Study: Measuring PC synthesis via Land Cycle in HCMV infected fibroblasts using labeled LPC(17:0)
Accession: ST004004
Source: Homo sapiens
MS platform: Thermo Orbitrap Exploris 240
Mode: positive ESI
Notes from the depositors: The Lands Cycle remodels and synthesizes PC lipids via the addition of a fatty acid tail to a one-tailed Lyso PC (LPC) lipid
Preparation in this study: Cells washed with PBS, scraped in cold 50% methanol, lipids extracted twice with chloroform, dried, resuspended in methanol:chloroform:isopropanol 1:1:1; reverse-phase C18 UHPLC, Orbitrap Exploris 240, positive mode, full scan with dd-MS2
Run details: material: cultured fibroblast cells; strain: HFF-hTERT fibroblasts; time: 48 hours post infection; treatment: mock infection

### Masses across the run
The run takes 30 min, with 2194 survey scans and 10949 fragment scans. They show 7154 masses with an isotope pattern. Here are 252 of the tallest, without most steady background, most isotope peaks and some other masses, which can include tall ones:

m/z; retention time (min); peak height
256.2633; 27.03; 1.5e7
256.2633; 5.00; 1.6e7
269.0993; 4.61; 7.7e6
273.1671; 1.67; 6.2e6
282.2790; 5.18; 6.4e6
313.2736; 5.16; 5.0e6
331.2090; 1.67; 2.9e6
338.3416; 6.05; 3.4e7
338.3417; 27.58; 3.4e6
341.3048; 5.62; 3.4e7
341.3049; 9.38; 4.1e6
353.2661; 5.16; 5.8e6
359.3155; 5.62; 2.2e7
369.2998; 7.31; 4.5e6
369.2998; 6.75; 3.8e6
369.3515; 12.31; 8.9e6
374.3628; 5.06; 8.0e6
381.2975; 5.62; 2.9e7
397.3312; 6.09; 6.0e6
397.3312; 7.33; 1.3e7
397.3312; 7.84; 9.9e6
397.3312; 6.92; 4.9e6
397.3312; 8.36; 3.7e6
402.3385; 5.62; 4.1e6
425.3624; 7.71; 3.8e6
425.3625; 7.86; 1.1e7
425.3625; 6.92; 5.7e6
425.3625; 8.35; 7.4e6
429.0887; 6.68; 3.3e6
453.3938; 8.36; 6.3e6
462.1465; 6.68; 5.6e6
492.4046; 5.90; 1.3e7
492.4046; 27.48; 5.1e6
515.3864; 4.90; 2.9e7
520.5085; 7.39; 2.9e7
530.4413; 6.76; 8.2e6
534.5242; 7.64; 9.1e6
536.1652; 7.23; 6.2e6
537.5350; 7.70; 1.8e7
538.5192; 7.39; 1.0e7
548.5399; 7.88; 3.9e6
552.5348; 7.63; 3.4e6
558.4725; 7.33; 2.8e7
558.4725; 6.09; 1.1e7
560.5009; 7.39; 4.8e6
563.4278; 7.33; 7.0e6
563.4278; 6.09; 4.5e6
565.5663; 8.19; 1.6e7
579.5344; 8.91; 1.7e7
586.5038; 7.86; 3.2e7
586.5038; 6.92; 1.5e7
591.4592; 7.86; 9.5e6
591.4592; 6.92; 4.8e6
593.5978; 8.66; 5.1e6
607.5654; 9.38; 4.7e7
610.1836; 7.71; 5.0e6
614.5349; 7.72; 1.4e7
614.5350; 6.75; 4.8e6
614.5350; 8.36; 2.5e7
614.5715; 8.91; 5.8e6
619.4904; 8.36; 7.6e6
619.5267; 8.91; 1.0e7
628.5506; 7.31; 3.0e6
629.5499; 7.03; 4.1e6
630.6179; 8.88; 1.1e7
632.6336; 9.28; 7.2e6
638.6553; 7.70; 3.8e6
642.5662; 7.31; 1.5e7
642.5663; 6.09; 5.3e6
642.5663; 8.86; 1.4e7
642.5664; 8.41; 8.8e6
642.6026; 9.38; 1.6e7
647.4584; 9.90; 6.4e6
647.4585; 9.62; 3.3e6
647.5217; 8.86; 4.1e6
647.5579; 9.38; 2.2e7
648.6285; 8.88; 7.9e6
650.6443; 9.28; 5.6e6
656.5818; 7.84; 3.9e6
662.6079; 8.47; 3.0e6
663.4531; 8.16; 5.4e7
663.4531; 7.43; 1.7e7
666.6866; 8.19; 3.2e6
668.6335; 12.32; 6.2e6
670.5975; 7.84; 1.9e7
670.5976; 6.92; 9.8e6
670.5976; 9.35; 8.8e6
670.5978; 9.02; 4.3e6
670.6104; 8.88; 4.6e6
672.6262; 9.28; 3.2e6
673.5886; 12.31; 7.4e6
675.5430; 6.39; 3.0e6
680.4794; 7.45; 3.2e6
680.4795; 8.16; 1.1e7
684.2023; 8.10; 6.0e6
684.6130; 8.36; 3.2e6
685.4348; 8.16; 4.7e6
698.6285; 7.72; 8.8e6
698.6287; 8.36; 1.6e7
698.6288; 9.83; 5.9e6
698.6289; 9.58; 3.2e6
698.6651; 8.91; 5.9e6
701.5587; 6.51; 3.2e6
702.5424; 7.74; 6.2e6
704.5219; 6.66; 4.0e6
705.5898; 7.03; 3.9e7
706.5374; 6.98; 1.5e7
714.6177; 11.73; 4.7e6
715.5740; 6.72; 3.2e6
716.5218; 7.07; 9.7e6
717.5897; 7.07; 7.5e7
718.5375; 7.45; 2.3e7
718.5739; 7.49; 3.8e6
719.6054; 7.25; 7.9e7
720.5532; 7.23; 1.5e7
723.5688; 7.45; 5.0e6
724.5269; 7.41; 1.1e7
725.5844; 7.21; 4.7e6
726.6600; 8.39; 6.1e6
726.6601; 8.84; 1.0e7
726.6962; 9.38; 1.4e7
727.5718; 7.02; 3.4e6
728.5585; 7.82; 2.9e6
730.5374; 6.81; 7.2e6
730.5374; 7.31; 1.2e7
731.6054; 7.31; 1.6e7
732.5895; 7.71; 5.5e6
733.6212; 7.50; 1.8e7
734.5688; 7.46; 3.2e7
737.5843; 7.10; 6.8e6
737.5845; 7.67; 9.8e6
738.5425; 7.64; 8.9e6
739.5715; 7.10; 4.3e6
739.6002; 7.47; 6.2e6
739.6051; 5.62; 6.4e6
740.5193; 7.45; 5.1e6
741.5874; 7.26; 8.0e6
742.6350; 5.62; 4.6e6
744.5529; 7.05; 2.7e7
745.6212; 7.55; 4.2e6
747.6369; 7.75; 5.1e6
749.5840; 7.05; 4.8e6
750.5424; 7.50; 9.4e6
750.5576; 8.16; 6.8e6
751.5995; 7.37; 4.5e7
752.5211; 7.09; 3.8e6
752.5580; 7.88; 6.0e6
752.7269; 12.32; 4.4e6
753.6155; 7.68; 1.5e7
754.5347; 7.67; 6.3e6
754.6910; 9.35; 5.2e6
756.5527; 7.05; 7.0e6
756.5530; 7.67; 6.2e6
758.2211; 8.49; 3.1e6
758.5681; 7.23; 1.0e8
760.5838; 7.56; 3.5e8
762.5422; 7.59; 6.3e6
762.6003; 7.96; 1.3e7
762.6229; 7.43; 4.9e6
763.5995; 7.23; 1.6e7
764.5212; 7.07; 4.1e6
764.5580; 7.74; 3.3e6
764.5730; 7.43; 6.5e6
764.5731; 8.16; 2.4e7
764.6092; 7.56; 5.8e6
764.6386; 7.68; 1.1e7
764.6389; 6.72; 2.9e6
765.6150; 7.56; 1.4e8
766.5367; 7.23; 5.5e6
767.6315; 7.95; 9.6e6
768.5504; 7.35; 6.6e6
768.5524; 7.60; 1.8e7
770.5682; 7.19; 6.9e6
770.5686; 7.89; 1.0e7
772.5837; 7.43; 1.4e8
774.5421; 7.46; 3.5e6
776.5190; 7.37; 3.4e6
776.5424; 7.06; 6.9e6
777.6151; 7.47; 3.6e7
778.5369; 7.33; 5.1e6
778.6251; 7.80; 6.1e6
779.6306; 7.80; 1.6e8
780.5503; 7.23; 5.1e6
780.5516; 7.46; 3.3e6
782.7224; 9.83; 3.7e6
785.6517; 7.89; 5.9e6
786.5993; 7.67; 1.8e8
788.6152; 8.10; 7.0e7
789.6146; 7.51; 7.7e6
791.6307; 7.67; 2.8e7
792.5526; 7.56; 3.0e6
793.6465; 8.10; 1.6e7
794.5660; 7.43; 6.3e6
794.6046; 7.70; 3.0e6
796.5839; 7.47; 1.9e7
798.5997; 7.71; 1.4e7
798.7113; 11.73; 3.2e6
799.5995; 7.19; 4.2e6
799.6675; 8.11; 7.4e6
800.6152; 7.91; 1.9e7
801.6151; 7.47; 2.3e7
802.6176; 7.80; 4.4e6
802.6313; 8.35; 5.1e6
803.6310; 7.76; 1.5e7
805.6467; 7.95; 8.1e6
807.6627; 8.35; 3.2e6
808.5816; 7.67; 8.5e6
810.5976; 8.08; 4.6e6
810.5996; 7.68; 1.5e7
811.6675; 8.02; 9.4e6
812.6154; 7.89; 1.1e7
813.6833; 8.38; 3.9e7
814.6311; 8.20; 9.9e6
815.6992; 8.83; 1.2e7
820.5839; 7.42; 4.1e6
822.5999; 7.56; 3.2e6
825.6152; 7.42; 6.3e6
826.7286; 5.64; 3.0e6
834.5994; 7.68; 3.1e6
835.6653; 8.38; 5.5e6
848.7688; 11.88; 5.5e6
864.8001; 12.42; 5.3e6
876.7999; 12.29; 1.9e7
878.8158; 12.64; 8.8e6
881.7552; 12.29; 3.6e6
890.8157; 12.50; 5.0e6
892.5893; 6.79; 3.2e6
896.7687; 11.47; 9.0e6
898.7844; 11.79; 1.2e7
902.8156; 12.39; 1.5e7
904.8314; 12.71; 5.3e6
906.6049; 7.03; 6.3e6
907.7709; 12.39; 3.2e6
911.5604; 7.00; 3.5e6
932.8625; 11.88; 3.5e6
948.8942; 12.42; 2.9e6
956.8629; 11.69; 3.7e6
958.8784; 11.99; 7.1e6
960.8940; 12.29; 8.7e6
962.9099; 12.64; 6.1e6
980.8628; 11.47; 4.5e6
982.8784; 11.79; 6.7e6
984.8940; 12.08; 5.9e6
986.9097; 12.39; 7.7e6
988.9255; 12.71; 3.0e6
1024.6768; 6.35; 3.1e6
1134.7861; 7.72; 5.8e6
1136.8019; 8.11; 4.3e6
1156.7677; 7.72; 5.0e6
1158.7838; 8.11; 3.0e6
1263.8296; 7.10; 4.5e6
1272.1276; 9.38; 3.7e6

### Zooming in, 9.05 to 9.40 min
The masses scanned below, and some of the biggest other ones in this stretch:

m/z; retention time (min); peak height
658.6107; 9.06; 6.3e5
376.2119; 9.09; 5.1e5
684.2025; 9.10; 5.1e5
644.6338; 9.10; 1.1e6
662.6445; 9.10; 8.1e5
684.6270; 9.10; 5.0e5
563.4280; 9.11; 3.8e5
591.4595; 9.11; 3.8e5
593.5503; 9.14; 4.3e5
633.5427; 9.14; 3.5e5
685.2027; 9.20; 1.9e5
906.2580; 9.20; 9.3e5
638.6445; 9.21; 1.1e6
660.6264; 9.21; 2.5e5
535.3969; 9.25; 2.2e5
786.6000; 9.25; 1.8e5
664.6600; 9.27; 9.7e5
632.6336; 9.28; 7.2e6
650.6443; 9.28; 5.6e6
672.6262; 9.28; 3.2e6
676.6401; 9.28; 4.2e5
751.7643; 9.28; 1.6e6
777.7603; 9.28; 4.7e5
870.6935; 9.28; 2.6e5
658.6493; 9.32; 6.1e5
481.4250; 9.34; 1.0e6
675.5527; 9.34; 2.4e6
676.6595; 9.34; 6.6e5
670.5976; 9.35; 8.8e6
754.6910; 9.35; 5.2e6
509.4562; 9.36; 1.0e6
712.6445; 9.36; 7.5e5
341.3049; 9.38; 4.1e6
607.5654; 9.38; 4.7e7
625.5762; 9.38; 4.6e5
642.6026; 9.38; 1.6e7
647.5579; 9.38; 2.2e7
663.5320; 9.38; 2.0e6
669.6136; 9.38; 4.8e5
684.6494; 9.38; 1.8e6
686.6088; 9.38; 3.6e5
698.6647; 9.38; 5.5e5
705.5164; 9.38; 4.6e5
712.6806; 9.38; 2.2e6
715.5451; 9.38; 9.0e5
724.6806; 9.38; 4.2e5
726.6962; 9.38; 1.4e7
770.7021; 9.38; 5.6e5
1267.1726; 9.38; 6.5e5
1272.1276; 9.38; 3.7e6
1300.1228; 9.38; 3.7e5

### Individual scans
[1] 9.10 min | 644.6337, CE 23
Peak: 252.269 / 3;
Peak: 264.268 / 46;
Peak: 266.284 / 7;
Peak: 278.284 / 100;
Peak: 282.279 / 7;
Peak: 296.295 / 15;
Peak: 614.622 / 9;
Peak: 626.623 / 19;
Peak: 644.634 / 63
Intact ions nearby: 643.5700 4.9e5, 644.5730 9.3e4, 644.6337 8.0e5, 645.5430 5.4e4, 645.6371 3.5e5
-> [M+H-H2O]+ of Cer 43:2;O2, C43H83NO3 (rule-based lipid annotation). Sum composition; the individual chains are not resolved.
Peak formulas, by exact mass: 264.268: C18H34N+; 266.284: C18H36N+; 278.284: C19H36N+; 282.279: C18H36NO+; 296.295: C19H38NO+; 614.622: C42H80NO+ loss of CH2O; 626.623: C43H80NO+ loss of H2O; 644.634: C43H82NO2+ (precursor)

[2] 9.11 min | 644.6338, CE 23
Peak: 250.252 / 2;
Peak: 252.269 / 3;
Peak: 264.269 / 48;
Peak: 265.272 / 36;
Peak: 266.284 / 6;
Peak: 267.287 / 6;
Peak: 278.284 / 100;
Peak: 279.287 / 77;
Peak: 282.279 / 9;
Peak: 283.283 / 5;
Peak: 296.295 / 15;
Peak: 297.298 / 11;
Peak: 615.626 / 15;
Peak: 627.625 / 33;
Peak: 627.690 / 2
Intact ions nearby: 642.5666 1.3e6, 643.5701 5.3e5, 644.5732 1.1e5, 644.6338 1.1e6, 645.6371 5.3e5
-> [M+H-H2O]+ of Cer 43:2;O2, C43H83NO3 (rule-based lipid annotation).
Peak formulas, by exact mass: 264.269: C18H34N+; 266.284: C18H36N+; 278.284: C19H36N+; 282.279: C18H36NO+; 296.295: C19H38NO+

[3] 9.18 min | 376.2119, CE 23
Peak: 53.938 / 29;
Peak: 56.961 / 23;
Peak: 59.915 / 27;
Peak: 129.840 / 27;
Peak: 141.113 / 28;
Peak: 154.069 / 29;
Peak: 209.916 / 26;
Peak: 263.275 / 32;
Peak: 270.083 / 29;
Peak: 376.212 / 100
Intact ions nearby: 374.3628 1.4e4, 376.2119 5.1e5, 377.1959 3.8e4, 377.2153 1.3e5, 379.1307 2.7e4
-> Ion formula probably C21H30NO5+. This scan alone may not settle the call. Much of the strong signal is not assigned to this ion.

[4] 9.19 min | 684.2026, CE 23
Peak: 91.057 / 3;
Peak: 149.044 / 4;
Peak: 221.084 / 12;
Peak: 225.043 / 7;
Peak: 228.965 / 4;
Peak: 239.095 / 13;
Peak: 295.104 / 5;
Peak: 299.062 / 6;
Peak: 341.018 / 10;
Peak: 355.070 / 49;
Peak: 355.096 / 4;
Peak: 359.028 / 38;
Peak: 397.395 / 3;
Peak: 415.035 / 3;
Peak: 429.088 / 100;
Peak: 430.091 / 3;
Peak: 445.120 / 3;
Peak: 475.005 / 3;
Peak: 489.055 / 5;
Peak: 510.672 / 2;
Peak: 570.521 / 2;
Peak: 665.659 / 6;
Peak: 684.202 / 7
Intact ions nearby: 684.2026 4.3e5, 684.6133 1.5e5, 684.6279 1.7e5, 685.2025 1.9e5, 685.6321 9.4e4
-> Reads as siloxane background ion. Confidence 0.95.

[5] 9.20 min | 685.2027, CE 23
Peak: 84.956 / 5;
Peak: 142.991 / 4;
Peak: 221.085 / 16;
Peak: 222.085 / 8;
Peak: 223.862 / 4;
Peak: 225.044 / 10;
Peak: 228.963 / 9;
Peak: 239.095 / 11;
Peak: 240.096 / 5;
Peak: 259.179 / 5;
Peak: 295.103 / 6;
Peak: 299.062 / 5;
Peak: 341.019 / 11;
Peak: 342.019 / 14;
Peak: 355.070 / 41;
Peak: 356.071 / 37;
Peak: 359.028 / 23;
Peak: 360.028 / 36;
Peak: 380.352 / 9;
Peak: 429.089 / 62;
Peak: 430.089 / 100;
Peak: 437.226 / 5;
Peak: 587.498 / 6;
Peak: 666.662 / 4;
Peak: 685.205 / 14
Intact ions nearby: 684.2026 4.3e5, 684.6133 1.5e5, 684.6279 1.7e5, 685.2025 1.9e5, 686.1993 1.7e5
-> Reads as siloxane background ion. Confidence 0.95. The spectrum may be mixed.

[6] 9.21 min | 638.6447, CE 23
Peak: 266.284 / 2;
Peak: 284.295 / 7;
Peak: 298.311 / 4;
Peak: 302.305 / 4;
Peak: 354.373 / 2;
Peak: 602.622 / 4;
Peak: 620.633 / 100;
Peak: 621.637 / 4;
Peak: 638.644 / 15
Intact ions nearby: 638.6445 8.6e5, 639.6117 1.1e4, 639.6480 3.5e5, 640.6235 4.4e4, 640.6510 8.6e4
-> Likely the lipid Cer 41:0;O2 (C41H83NO3, [M+H]+). Confidence 0.81.
Peak formulas, by exact mass: 284.295: C18H38NO+; 298.311: C19H40NO+; 302.305: C18H40NO2+; 602.622: C41H80NO+ loss of 2 H2O; 620.633: C41H82NO2+ loss of H2O; 638.644: C41H84NO3+ (precursor)

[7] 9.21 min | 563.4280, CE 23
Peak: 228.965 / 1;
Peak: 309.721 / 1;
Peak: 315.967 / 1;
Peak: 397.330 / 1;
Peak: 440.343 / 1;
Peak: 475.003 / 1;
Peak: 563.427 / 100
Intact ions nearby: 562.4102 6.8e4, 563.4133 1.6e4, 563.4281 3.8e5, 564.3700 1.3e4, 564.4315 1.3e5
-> Ion formula probably C32H60NaO6+.

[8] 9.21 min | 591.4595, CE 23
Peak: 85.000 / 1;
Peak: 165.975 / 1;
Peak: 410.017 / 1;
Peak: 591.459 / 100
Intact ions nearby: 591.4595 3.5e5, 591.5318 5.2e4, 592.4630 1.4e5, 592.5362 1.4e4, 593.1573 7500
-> Composition C34H64NaO6+; not identified further. Another ion of the same compound would help confirm this.

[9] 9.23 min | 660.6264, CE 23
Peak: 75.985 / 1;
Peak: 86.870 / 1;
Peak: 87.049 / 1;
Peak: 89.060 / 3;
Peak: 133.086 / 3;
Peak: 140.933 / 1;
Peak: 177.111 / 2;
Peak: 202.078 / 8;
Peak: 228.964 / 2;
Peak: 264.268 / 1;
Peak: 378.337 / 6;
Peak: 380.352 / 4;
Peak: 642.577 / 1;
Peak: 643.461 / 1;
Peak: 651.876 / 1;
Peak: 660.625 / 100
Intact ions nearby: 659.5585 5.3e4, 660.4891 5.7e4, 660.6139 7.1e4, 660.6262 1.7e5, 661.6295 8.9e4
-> Elutes with scan 6, and together they fit one molecule, C41H83NO3, as [M+H]+ there and [M+Na]+ here. That would make the ion C41H83NNaO3+.

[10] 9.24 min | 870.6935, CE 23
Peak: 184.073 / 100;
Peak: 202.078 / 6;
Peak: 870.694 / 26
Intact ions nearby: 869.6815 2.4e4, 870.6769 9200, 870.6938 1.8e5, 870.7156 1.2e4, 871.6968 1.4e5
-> Fragments are those of a phosphatidylcholine. Mass fits PC 42:2, C50H96NO8P, as [M+H]+.
Peak formulas, by exact mass: 184.073: C5H15NO4P+; 870.694: C50H97NO8P+ (precursor)

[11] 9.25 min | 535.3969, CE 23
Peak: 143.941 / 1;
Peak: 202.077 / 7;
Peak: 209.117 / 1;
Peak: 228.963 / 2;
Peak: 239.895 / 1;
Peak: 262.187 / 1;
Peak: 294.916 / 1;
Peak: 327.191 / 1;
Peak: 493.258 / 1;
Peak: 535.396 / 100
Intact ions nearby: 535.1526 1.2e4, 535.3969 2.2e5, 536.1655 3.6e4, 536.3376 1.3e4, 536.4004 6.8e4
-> Ion formula probably C30H56NaO6+. Another ion of the same compound would help confirm this.

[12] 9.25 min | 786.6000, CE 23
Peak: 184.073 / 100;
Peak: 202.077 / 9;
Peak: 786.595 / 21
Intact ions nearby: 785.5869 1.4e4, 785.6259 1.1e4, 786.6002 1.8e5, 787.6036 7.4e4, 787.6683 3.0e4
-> [M+H]+ of PC 36:2, C44H84NO8P (rule-based lipid annotation). Sum composition; the individual chains are not resolved.
Peak formulas, by exact mass: 184.073: C5H15NO4P+; 786.595: C44H85NO8P+ (precursor)

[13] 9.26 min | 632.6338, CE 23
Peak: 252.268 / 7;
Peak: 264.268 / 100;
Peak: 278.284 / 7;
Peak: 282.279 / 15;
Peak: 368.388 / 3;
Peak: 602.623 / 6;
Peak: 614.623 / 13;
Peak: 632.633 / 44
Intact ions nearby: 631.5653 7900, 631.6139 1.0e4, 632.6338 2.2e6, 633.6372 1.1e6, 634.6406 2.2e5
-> Composition C42H82NO2+; not identified further. Confidence 1.00.
Peak formulas, by exact mass: 252.268: C17H34N+; 264.268: C18H34N+; 278.284: C19H36N+; 282.279: C18H36NO+; 602.623: C41H80NO+ loss of CH2O; 614.623: C42H80NO+ loss of H2O; 632.633: C42H82NO2+ (precursor)

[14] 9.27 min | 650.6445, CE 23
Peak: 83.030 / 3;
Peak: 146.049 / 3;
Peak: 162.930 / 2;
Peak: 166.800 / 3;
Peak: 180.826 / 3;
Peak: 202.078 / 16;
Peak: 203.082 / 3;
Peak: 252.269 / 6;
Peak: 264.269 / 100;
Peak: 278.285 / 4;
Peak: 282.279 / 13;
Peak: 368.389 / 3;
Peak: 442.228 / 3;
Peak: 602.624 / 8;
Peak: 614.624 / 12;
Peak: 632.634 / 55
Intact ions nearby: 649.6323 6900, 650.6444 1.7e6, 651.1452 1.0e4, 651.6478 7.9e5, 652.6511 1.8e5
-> Fragments are those of a ceramide. Mass fits Cer 18:1;O2/24:0, C42H83NO3, as [M+H]+.
Peak formulas, by exact mass: 252.269: C17H34N+; 264.269: C18H34N+; 278.285: C19H36N+; 282.279: C18H36NO+; 602.624: C41H80NO+ loss of CH4O2; 614.624: C42H80NO+ loss of 2 H2O; 632.634: C42H82NO2+ loss of H2O

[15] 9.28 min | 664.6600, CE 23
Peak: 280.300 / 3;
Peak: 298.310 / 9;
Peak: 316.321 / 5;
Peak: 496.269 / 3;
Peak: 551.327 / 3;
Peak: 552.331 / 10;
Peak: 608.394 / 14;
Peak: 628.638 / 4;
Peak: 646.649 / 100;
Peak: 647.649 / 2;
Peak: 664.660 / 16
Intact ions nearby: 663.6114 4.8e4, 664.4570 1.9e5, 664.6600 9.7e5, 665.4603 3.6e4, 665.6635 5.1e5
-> Tentatively the lipid Cer 43:1;O2 (C43H85NO3, [M+H]+). Confidence 0.59.
Peak formulas, by exact mass: 298.310: C19H40NO+; 316.321: C19H42NO2+; 628.638: C43H82NO+ loss of 2 H2O; 646.649: C43H84NO2+ loss of H2O; 664.660: C43H86NO3+ (precursor)

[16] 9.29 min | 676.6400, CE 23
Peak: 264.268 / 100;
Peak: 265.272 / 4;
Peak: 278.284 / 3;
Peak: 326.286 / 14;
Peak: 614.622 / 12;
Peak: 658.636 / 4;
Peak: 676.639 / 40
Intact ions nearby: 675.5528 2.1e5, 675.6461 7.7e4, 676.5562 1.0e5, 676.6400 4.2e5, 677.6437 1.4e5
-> Ranked ion formulas (unconfirmed): C47H82NO+, score 0.19. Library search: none.

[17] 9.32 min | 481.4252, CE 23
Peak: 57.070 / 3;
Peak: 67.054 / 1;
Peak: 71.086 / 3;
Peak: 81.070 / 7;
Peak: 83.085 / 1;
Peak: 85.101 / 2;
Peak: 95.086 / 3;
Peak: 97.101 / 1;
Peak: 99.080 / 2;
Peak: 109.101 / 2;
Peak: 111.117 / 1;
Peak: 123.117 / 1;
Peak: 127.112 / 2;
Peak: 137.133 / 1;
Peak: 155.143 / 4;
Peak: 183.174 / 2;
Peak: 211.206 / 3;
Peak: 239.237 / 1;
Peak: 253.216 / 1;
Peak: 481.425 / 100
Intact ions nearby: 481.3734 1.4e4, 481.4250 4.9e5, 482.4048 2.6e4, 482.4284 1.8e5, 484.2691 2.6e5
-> Composition C30H57O4+; not identified further. May be an in-source fragment. Confidence 0.99.
Peak formulas, by exact mass: 57.070: C4H9+; 67.054: C5H7+; 71.086: C5H11+; 81.070: C6H9+; 83.085: C6H11+; 85.101: C6H13+; 95.086: C7H11+; 97.101: C7H13+; 99.080: C6H11O+; 109.101: C8H13+; 111.117: C8H15+; 123.117: C9H15+; 127.112: C8H15O+; 137.133: C10H17+; 155.143: C10H19O+; 183.174: C12H23O+; 211.206: C14H27O+; 239.237: C16H31O+; 253.216: C16H29O2+; 481.425: C30H57O4+ (precursor)

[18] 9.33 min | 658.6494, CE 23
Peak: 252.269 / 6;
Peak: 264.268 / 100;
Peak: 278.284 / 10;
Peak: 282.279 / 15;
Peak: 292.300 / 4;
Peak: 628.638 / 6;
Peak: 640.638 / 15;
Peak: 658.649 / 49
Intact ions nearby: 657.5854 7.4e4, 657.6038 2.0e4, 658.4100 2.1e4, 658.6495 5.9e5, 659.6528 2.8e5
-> Composition C44H84NO2+; not identified further. Confidence 1.00.
Peak formulas, by exact mass: 252.269: C17H34N+; 264.268: C18H34N+; 278.284: C19H36N+; 282.279: C18H36NO+; 628.638: C43H82NO+ loss of CH2O; 640.638: C44H82NO+ loss of H2O; 658.649: C44H84NO2+ (precursor)

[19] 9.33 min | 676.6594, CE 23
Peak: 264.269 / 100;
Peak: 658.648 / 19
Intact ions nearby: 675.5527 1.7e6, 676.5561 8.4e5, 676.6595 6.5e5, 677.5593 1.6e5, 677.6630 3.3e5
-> Ion formula probably C44H86NO3+. Confidence 0.82. The spectrum may be mixed.
Peak formulas, by exact mass: 264.269: C18H34N+; 658.648: C44H84NO2+ loss of H2O

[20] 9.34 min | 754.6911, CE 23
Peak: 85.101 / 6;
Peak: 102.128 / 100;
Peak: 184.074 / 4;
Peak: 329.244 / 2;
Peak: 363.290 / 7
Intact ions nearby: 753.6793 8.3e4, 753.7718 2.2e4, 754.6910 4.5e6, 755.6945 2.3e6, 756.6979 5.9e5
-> Composition C46H92NO6+; not identified further. Confidence 0.90.
Peak formulas, by exact mass: 85.101: C6H13+; 363.290: C23H39O3+

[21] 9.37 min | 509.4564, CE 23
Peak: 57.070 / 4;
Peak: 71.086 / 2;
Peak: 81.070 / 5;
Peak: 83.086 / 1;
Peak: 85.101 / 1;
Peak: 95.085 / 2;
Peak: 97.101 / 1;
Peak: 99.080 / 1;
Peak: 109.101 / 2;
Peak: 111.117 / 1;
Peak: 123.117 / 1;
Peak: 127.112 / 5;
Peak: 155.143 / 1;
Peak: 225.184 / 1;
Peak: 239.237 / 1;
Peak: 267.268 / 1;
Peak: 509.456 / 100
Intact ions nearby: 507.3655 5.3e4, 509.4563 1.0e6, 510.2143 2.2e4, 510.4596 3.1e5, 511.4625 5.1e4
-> Composition C32H61O4+; not identified further. Confidence 0.99.
Peak formulas, by exact mass: 57.070: C4H9+; 71.086: C5H11+; 81.070: C6H9+; 83.086: C6H11+; 85.101: C6H13+; 95.085: C7H11+; 97.101: C7H13+; 99.080: C6H11O+; 109.101: C8H13+; 111.117: C8H15+; 123.117: C9H15+; 127.112: C8H15O+; 155.143: C10H19O+; 225.184: C14H25O2+; 239.237: C16H31O+; 267.268: C18H35O+; 509.456: C32H61O4+ (precursor)

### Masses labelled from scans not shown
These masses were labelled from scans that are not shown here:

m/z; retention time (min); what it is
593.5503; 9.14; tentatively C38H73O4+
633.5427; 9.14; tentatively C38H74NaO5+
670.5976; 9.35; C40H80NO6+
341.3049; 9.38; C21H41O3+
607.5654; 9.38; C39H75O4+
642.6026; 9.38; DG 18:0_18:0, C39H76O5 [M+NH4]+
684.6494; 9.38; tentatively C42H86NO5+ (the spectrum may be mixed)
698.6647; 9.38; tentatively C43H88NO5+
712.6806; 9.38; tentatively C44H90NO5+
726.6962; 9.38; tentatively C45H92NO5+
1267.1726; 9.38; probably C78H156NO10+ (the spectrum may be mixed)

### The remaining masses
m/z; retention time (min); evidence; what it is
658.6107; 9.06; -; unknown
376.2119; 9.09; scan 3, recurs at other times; tentatively C21H30NO5+ (the spectrum may be mixed) (perhaps background, or a peak's tail)
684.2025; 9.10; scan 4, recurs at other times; probably a siloxane background ion (perhaps background, or a peak's tail)
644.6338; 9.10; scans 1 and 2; Cer 43:2;O2, C43H83NO3 [M+H-H2O]+
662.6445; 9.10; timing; probably [M+H]+ of the molecule that gives 644.6338 (Cer 43:2;O2)
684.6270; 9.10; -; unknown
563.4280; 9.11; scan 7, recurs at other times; tentatively C32H60NaO6+ (perhaps background, or a peak's tail)
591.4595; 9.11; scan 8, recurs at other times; probably C34H64NaO6+ (perhaps background, or a peak's tail)
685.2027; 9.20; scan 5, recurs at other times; probably a siloxane background ion (perhaps background, or a peak's tail)
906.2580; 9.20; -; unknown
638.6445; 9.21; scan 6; likely Cer 41:0;O2, C41H83NO3 [M+H]+
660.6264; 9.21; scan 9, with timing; probably [M+Na]+ of the molecule that gives 638.6445 (likely Cer 41:0;O2)
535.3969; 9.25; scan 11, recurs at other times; tentatively C30H56NaO6+ (perhaps background, or a peak's tail)
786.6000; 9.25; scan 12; PC 36:2, C44H84NO8P [M+H]+
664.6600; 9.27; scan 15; tentatively Cer 43:1;O2, C43H85NO3 [M+H]+
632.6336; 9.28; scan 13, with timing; probably [M+H-H2O]+ of the molecule that gives 650.6443 (Cer 18:1;O2/24:0)
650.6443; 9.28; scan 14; Cer 18:1;O2/24:0, C42H83NO3 [M+H]+
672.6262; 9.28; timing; probably [M+Na]+ of the molecule that gives 650.6443 (Cer 18:1;O2/24:0)
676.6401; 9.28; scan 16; unknown
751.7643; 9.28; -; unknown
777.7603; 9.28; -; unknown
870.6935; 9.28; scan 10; PC 42:2, C50H96NO8P [M+H]+
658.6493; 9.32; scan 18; C44H84NO2+
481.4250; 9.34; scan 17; C30H57O4+
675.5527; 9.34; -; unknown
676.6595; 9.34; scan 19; tentatively C44H86NO3+ (the spectrum may be mixed)
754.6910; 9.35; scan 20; C46H92NO6+
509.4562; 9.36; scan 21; C32H61O4+
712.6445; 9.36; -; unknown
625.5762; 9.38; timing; probably [M+H]+ of the molecule that gives 642.6026 (DG 18:0_18:0)
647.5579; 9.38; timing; probably [M+Na]+ of the molecule that gives 642.6026 (DG 18:0_18:0)
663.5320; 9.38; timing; probably [M+K]+ of the molecule that gives 642.6026 (DG 18:0_18:0)
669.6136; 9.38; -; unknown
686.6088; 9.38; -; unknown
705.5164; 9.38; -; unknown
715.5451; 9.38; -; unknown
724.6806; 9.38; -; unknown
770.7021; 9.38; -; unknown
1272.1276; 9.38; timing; probably [2M+Na]+ of the molecule that gives 642.6026 (DG 18:0_18:0)
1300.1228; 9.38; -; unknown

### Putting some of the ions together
- At 9.10 min, 2 masses probably come from one molecule, Cer 43:2;O2 (C43H83NO3): 644.6338 [M+H-H2O]+ and 662.6445 [M+H]+.
- At 9.21 min, 2 masses probably come from one molecule, likely Cer 41:0;O2 (C41H83NO3): 638.6445 [M+H]+ and 660.6264 [M+Na]+.
- At 9.28 min, 3 masses probably come from one molecule, Cer 18:1;O2/24:0 (C42H83NO3): 650.6443 [M+H]+, 672.6262 [M+Na]+ and 632.6336 [M+H-H2O]+.
- At 9.38 min, 5 masses probably come from one molecule, DG 18:0_18:0 (C39H76O5): 642.6026 [M+NH4]+, 625.5762 [M+H]+, 647.5579 [M+Na]+, 663.5320 [M+K]+ and 1272.1276 [2M+Na]+.